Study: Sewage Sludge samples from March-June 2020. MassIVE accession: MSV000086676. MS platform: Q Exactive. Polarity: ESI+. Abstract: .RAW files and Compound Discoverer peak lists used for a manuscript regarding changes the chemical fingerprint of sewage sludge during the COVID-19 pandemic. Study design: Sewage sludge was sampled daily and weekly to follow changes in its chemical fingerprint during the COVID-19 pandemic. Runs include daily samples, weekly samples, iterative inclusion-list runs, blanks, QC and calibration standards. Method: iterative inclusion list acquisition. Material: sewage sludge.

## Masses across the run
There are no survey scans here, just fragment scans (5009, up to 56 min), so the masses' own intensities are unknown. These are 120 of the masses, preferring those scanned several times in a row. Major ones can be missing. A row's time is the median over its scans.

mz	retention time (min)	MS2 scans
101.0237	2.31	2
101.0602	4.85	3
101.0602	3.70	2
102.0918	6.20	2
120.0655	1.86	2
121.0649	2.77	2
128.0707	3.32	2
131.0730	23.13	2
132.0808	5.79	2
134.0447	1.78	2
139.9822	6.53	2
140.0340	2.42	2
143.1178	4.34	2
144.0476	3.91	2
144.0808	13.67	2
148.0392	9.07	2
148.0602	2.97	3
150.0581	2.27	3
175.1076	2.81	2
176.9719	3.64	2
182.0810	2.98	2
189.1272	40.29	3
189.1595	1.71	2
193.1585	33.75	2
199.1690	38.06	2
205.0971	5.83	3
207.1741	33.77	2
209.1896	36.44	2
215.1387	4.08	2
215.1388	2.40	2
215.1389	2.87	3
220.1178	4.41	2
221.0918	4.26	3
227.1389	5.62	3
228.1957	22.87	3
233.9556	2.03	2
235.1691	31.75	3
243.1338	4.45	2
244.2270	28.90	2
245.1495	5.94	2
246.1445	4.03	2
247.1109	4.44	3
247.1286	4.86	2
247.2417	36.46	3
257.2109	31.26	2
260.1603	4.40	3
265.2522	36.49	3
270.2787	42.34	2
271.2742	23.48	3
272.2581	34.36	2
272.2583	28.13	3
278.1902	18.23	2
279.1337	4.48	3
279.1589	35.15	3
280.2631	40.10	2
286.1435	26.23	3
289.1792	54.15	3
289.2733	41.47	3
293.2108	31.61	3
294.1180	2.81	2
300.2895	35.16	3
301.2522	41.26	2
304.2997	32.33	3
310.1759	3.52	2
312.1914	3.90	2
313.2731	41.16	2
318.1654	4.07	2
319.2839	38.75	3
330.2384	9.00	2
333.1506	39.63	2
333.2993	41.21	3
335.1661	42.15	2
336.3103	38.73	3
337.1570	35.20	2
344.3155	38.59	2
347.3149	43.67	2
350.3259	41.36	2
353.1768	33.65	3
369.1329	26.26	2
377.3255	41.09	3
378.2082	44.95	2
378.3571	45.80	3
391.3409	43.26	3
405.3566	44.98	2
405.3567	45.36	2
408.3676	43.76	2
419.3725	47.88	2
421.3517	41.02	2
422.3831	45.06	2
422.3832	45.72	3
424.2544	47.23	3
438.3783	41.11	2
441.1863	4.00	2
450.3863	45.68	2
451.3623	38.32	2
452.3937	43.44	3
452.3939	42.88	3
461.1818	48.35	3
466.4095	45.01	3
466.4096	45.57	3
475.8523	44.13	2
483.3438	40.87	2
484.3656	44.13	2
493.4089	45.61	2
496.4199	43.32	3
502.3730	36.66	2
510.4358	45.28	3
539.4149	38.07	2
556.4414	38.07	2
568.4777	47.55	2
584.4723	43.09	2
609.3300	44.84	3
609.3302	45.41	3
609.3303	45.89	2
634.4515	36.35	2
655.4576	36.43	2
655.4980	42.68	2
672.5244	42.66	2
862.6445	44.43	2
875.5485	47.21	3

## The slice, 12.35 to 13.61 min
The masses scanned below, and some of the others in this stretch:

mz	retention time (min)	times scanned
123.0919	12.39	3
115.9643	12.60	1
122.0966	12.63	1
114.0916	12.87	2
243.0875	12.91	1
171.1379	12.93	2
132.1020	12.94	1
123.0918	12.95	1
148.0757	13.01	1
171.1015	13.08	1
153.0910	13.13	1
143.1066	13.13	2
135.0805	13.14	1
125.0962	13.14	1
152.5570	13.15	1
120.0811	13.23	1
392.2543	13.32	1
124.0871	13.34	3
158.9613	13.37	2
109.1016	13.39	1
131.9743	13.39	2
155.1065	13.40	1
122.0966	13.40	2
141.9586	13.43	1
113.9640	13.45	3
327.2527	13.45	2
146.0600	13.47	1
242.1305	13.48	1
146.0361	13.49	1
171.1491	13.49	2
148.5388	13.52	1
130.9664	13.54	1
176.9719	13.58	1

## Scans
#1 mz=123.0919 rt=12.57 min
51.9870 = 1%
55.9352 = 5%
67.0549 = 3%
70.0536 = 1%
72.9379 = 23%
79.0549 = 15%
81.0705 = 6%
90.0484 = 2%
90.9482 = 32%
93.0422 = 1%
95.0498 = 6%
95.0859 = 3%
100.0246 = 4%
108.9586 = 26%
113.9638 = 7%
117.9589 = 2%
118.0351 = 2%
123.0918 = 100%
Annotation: Tentative composition C7H11N2+. The call may need more than this one scan.

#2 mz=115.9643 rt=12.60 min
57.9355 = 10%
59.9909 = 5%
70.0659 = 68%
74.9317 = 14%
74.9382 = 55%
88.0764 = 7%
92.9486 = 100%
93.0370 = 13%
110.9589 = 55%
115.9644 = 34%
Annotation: Likely inorganic or metal-containing ion.

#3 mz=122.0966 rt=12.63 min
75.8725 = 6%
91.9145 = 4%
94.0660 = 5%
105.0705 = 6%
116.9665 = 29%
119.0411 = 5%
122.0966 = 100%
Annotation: Tentative composition C8H12N+. A better scan would help confirm this.

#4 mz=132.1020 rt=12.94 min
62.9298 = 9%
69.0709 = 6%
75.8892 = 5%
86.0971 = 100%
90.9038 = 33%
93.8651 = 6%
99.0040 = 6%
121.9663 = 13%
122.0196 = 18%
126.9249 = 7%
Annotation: [M+H]+ of C6H13NO2; a weak lead is Leucine, CC(C)CC(N)C(=O)O or something close to it. Likely class: Carboxylic acids and derivatives.
Annotated peaks: 86.0971 C5H12N+ (loss of CH2O2) | 69.0709 C5H9+ (loss of CH5NO2)

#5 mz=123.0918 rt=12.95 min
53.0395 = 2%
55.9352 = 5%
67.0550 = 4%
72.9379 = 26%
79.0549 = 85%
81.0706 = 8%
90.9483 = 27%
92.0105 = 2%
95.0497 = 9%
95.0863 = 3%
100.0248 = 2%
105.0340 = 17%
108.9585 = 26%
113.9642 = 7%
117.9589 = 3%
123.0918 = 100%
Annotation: Tentative composition C7H11N2+. The call may need more than this one scan.

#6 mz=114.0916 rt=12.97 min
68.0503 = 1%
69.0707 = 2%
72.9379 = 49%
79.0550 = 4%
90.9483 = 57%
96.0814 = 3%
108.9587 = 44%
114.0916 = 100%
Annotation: Tentative composition C6H12NO+. Some main peaks are unassigned, so the spectrum may be mixed.

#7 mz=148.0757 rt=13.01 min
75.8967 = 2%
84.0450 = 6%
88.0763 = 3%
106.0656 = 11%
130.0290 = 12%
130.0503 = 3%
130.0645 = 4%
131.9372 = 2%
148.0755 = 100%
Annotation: Likely formula C9H9NO ([M+H]+, ion C9H10NO+).

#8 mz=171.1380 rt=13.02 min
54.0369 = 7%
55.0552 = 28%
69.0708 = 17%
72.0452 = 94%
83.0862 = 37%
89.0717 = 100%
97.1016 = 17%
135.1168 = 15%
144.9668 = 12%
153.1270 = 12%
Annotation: Ion formula C10H19O2+; adduct and structure open. A better scan would help confirm this.

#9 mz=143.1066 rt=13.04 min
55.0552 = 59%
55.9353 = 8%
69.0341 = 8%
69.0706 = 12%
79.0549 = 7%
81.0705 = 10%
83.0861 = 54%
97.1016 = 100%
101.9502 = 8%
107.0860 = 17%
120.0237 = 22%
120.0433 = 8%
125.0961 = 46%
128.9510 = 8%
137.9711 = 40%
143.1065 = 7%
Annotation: Tentatively gamma-Octanolactone, CCCCC1CCC(=O)O1 (C8H14O2, [M+H]+). Likely class: Lactones.
Annotated peaks: 143.1065 C8H15O2+ (precursor) | 125.0961 C8H13O+ (loss of H2O) | 107.0860 C8H11+ (loss of 2 H2O) | 97.1016 C7H13+ (loss of CH2O2) | 83.0861 C6H11+ (loss of C2H4O2) | 81.0705 C6H9+ (loss of C2H6O2) | 79.0549 C6H7+ | 69.0706 C5H9+ (loss of C3H6O2) | 69.0341 C4H5O+ (loss of C4H10O) | 55.0552 C4H7+ (loss of C4H8O2)
Chance of each structure for C8H14O2 [M+H]+: 51% gamma-Octanolactone, CCCCC1CCC(=O)O1 | 17% CCCC1CCCC(=O)O1 | 32% none of these

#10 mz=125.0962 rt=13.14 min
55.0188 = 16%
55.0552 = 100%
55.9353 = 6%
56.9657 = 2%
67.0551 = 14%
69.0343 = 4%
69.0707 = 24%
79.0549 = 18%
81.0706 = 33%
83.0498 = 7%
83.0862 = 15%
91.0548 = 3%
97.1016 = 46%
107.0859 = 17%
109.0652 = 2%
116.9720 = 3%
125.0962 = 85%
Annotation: Likely formula C8H12O ([M+H]+, ion C8H13O+).
Annotated peaks: 125.0962 C8H13O+ (precursor) | 107.0859 C8H11+ (loss of H2O) | 97.1016 C7H13+ (loss of CO) | 83.0862 C6H11+ (loss of C2H2O) | 83.0498 C5H7O+ (loss of C3H6) | 81.0706 C6H9+ (loss of C2H4O) | 79.0549 C6H7+ (loss of C2H6O) | 69.0707 C5H9+ (loss of C3H4O) | 69.0343 C4H5O+ (loss of C4H8) | 67.0551 C5H7+ (loss of C3H6O) | 55.0552 C4H7+ (loss of C4H6O) | 55.0188 C3H3O+ (loss of C5H10)

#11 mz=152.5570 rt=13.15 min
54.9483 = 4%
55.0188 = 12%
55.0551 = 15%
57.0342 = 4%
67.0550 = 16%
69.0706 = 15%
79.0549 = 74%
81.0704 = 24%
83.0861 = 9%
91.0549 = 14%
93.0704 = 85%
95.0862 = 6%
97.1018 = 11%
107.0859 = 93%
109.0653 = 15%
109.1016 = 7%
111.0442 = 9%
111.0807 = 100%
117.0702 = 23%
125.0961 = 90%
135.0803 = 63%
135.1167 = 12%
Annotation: Formula: undetermined. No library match.

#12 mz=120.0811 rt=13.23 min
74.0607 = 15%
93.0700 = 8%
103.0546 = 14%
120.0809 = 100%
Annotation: Ion formula C8H10N+; adduct and structure open.
Annotated peaks: 120.0809 C8H10N+ (precursor) | 103.0546 C8H7+ (loss of NH3) | 93.0700 C7H9+ (loss of HCN)

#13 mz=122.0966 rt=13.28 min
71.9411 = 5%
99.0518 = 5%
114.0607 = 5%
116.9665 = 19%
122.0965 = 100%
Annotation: Tentative composition C8H12N+. A better scan would help confirm this.

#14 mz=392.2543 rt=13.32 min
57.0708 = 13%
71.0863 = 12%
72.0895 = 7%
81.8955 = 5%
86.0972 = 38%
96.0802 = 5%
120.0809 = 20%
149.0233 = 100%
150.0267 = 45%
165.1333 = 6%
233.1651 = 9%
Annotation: [M+H]+ of C21H33N3O4; a weak lead is Leu-Leu-Phe, CC(C)CC(N)C(=O)NC(CC(C)C)C(=O)NC(Cc1ccccc1)C(=O)O or something close to it. Likely class: Polypeptides. A better scan would help confirm this.
Annotated peaks: 233.1651 C14H21N2O+ | 149.0233 C8H5O3+ | 120.0809 C8H10N+ | 96.0802 C6H10N+ | 86.0972 C5H12N+ | 71.0863 C5H11+ | 57.0708 C4H9+
Chance of each structure for C21H33N3O4 [M+H]+: 21% Leu-Leu-Phe, CC(C)CC(N)C(=O)NC(CC(C)C)C(=O)NC(Cc1ccccc1)C(=O)O | 9% Leu-Ile-Phe, CCC(C)C(NC(=O)C(N)CC(C)C)C(=O)NC(Cc1ccccc1)C(=O)O | 5% Ile-Leu-Phe, CCC(C)C(N)C(=O)NC(CC(C)C)C(=O)NC(Cc1ccccc1)C(=O)O | 5% Ile-Ile-Phe, CCC(C)C(N)C(=O)NC(C(=O)NC(Cc1ccccc1)C(=O)O)C(C)CC | 60% none of these

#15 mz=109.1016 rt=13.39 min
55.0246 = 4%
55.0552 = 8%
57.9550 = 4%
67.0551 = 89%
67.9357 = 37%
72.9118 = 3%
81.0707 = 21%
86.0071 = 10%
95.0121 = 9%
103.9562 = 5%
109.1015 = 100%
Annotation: Neutral losses: C2H4 to 81.0707, C3H6 to 67.0551. Formula: undetermined. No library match.

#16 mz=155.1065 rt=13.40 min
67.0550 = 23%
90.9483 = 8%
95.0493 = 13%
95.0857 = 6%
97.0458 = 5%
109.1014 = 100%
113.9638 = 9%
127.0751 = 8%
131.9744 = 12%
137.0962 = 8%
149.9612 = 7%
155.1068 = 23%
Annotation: Likely formula C9H14O2 ([M+H]+, ion C9H15O2+).
Annotated peaks: 155.1068 C9H15O2+ (precursor) | 137.0962 C9H13O+ (loss of H2O) | 127.0751 C7H11O2+ (loss of C2H4) | 109.1014 C8H13+ (loss of CH2O2) | 95.0857 C7H11+ (loss of C2H4O2) | 95.0493 C6H7O+ (loss of C3H8O) | 67.0550 C5H7+ (loss of C4H8O2)

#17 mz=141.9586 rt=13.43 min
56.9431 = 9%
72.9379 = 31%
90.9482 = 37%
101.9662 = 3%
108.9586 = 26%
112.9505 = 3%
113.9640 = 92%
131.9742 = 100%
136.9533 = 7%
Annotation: Likely inorganic or metal-containing ion.

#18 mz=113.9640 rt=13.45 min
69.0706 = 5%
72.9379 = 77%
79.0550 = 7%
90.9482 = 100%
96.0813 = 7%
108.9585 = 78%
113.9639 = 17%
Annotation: Likely iron adduct ion: FeC2H4NO+.

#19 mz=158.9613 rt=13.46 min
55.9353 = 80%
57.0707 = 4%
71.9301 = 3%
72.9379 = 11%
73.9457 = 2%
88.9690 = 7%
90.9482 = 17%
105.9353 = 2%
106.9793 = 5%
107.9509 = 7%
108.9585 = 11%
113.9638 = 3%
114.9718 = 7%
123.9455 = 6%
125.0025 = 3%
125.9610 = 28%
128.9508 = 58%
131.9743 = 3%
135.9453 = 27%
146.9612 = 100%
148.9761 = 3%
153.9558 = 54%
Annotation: Likely salt cluster ion.

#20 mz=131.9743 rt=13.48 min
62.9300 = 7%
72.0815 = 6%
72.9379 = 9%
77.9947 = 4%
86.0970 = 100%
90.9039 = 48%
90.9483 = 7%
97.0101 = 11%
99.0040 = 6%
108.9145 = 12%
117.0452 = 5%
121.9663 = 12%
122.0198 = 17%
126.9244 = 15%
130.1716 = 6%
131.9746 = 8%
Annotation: Likely inorganic or metal-containing ion. A better scan would help confirm this.

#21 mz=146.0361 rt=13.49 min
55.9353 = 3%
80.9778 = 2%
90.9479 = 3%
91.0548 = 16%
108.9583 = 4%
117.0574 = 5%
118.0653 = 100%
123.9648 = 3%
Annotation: Low-mass fragments fit 91.0548 C7H7+. Often a marker: 91.0548 (benzyl or tropylium); isomers are possible. Formula: undetermined. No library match.

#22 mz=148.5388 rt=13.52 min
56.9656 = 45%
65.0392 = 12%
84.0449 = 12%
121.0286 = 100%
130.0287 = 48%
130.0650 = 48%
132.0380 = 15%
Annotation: Formula: undetermined. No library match.

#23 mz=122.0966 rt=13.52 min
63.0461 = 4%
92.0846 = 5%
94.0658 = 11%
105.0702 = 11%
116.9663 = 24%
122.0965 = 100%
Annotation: Tentative composition C8H12N+.

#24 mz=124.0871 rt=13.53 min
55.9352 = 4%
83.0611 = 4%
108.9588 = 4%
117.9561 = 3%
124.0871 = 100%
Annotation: Tentative composition C6H10N3+. A better scan would help confirm this.

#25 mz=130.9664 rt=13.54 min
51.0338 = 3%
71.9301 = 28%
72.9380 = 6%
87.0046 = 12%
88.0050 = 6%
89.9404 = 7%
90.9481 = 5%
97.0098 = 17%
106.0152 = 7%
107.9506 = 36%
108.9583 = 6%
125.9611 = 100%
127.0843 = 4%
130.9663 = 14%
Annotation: Likely inorganic or metal-containing ion.

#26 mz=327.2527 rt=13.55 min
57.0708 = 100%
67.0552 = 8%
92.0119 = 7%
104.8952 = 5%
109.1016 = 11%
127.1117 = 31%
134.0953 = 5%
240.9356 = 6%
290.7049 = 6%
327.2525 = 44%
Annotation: Tentative composition C19H35O4+.
Annotated peaks: 327.2525 C19H35O4+ (precursor) | 127.1117 C8H15O+ | 109.1016 C8H13+ | 67.0552 C5H7+ | 57.0708 C4H9+

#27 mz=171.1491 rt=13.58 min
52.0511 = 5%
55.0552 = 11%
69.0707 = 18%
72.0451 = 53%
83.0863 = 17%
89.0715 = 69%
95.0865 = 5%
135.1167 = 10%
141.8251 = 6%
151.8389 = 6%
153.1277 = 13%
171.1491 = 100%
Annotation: Tentatively 3-Cyclohexyl-1,1-dimethylurea, CN(C)C(=O)NC1CCCCC1 (C9H18N2O, [M+H]+).
Annotated peaks: 171.1491 C9H19N2O+ (precursor) | 95.0865 C7H11+ (loss of C2H8N2O) | 89.0715 C3H9N2O+ (loss of C6H10) | 83.0863 C6H11+ (loss of C3H8N2O) | 72.0451 C3H6NO+ (loss of C6H13N) | 69.0707 C5H9+ | 55.0552 C4H7+
Chance of each structure for C9H18N2O [M+H]+: 60% 3-Cyclohexyl-1,1-dimethylurea, CN(C)C(=O)NC1CCCCC1 | 40% none of these

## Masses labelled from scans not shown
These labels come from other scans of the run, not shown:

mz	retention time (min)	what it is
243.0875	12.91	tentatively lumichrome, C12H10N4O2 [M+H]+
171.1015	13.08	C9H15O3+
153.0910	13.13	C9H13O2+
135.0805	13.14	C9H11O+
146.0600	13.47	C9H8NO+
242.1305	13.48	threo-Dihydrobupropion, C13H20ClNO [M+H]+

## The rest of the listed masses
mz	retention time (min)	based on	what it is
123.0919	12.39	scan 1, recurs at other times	tentatively C7H11N2+ (perhaps background, or a peak's tail)
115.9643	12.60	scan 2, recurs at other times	probably an inorganic or metal-containing ion (perhaps background, or a peak's tail)
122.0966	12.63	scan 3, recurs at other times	tentatively C8H12N+ (perhaps background, or a peak's tail)
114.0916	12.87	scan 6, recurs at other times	tentatively C6H12NO+ (the spectrum may be mixed) (perhaps background, or a peak's tail)
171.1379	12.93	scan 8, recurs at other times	probably C10H19O2+ (perhaps background, or a peak's tail)
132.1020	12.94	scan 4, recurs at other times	tentatively Leucine or an isomer, C6H13NO2 [M+H]+ (perhaps background, or a peak's tail)
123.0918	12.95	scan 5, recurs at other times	tentatively C7H11N2+ (perhaps background, or a peak's tail)
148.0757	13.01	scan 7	probably C9H9NO [M+H]+
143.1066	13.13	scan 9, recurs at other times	tentatively gamma-Octanolactone, C8H14O2 [M+H]+ (perhaps background, or a peak's tail)
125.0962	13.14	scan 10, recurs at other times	probably C8H12O [M+H]+ (perhaps background, or a peak's tail)
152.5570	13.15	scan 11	unknown
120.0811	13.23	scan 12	C8H10N+
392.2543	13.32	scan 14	tentatively Leu-Leu-Phe or an isomer, C21H33N3O4 [M+H]+
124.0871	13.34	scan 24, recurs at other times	tentatively C6H10N3+ (perhaps background, or a peak's tail)
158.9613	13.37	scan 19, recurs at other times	probably a salt cluster ion (perhaps background, or a peak's tail)
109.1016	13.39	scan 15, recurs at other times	unknown (perhaps background, or a peak's tail)
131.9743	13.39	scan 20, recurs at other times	probably an inorganic or metal-containing ion (perhaps background, or a peak's tail)
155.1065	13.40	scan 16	probably C9H14O2 [M+H]+
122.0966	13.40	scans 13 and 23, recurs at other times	tentatively C8H12N+ (perhaps background, or a peak's tail)
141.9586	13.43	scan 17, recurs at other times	probably an inorganic or metal-containing ion (perhaps background, or a peak's tail)
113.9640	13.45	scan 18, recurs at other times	probably an iron adduct ion (perhaps background, or a peak's tail)
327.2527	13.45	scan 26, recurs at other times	tentatively C19H35O4+ (perhaps background, or a peak's tail)
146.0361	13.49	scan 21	unknown
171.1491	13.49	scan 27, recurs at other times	tentatively 3-Cyclohexyl-1,1-dimethylurea, C9H18N2O [M+H]+ (perhaps background, or a peak's tail)
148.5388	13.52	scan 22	unknown
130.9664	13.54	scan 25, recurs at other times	probably an inorganic or metal-containing ion (perhaps background, or a peak's tail)
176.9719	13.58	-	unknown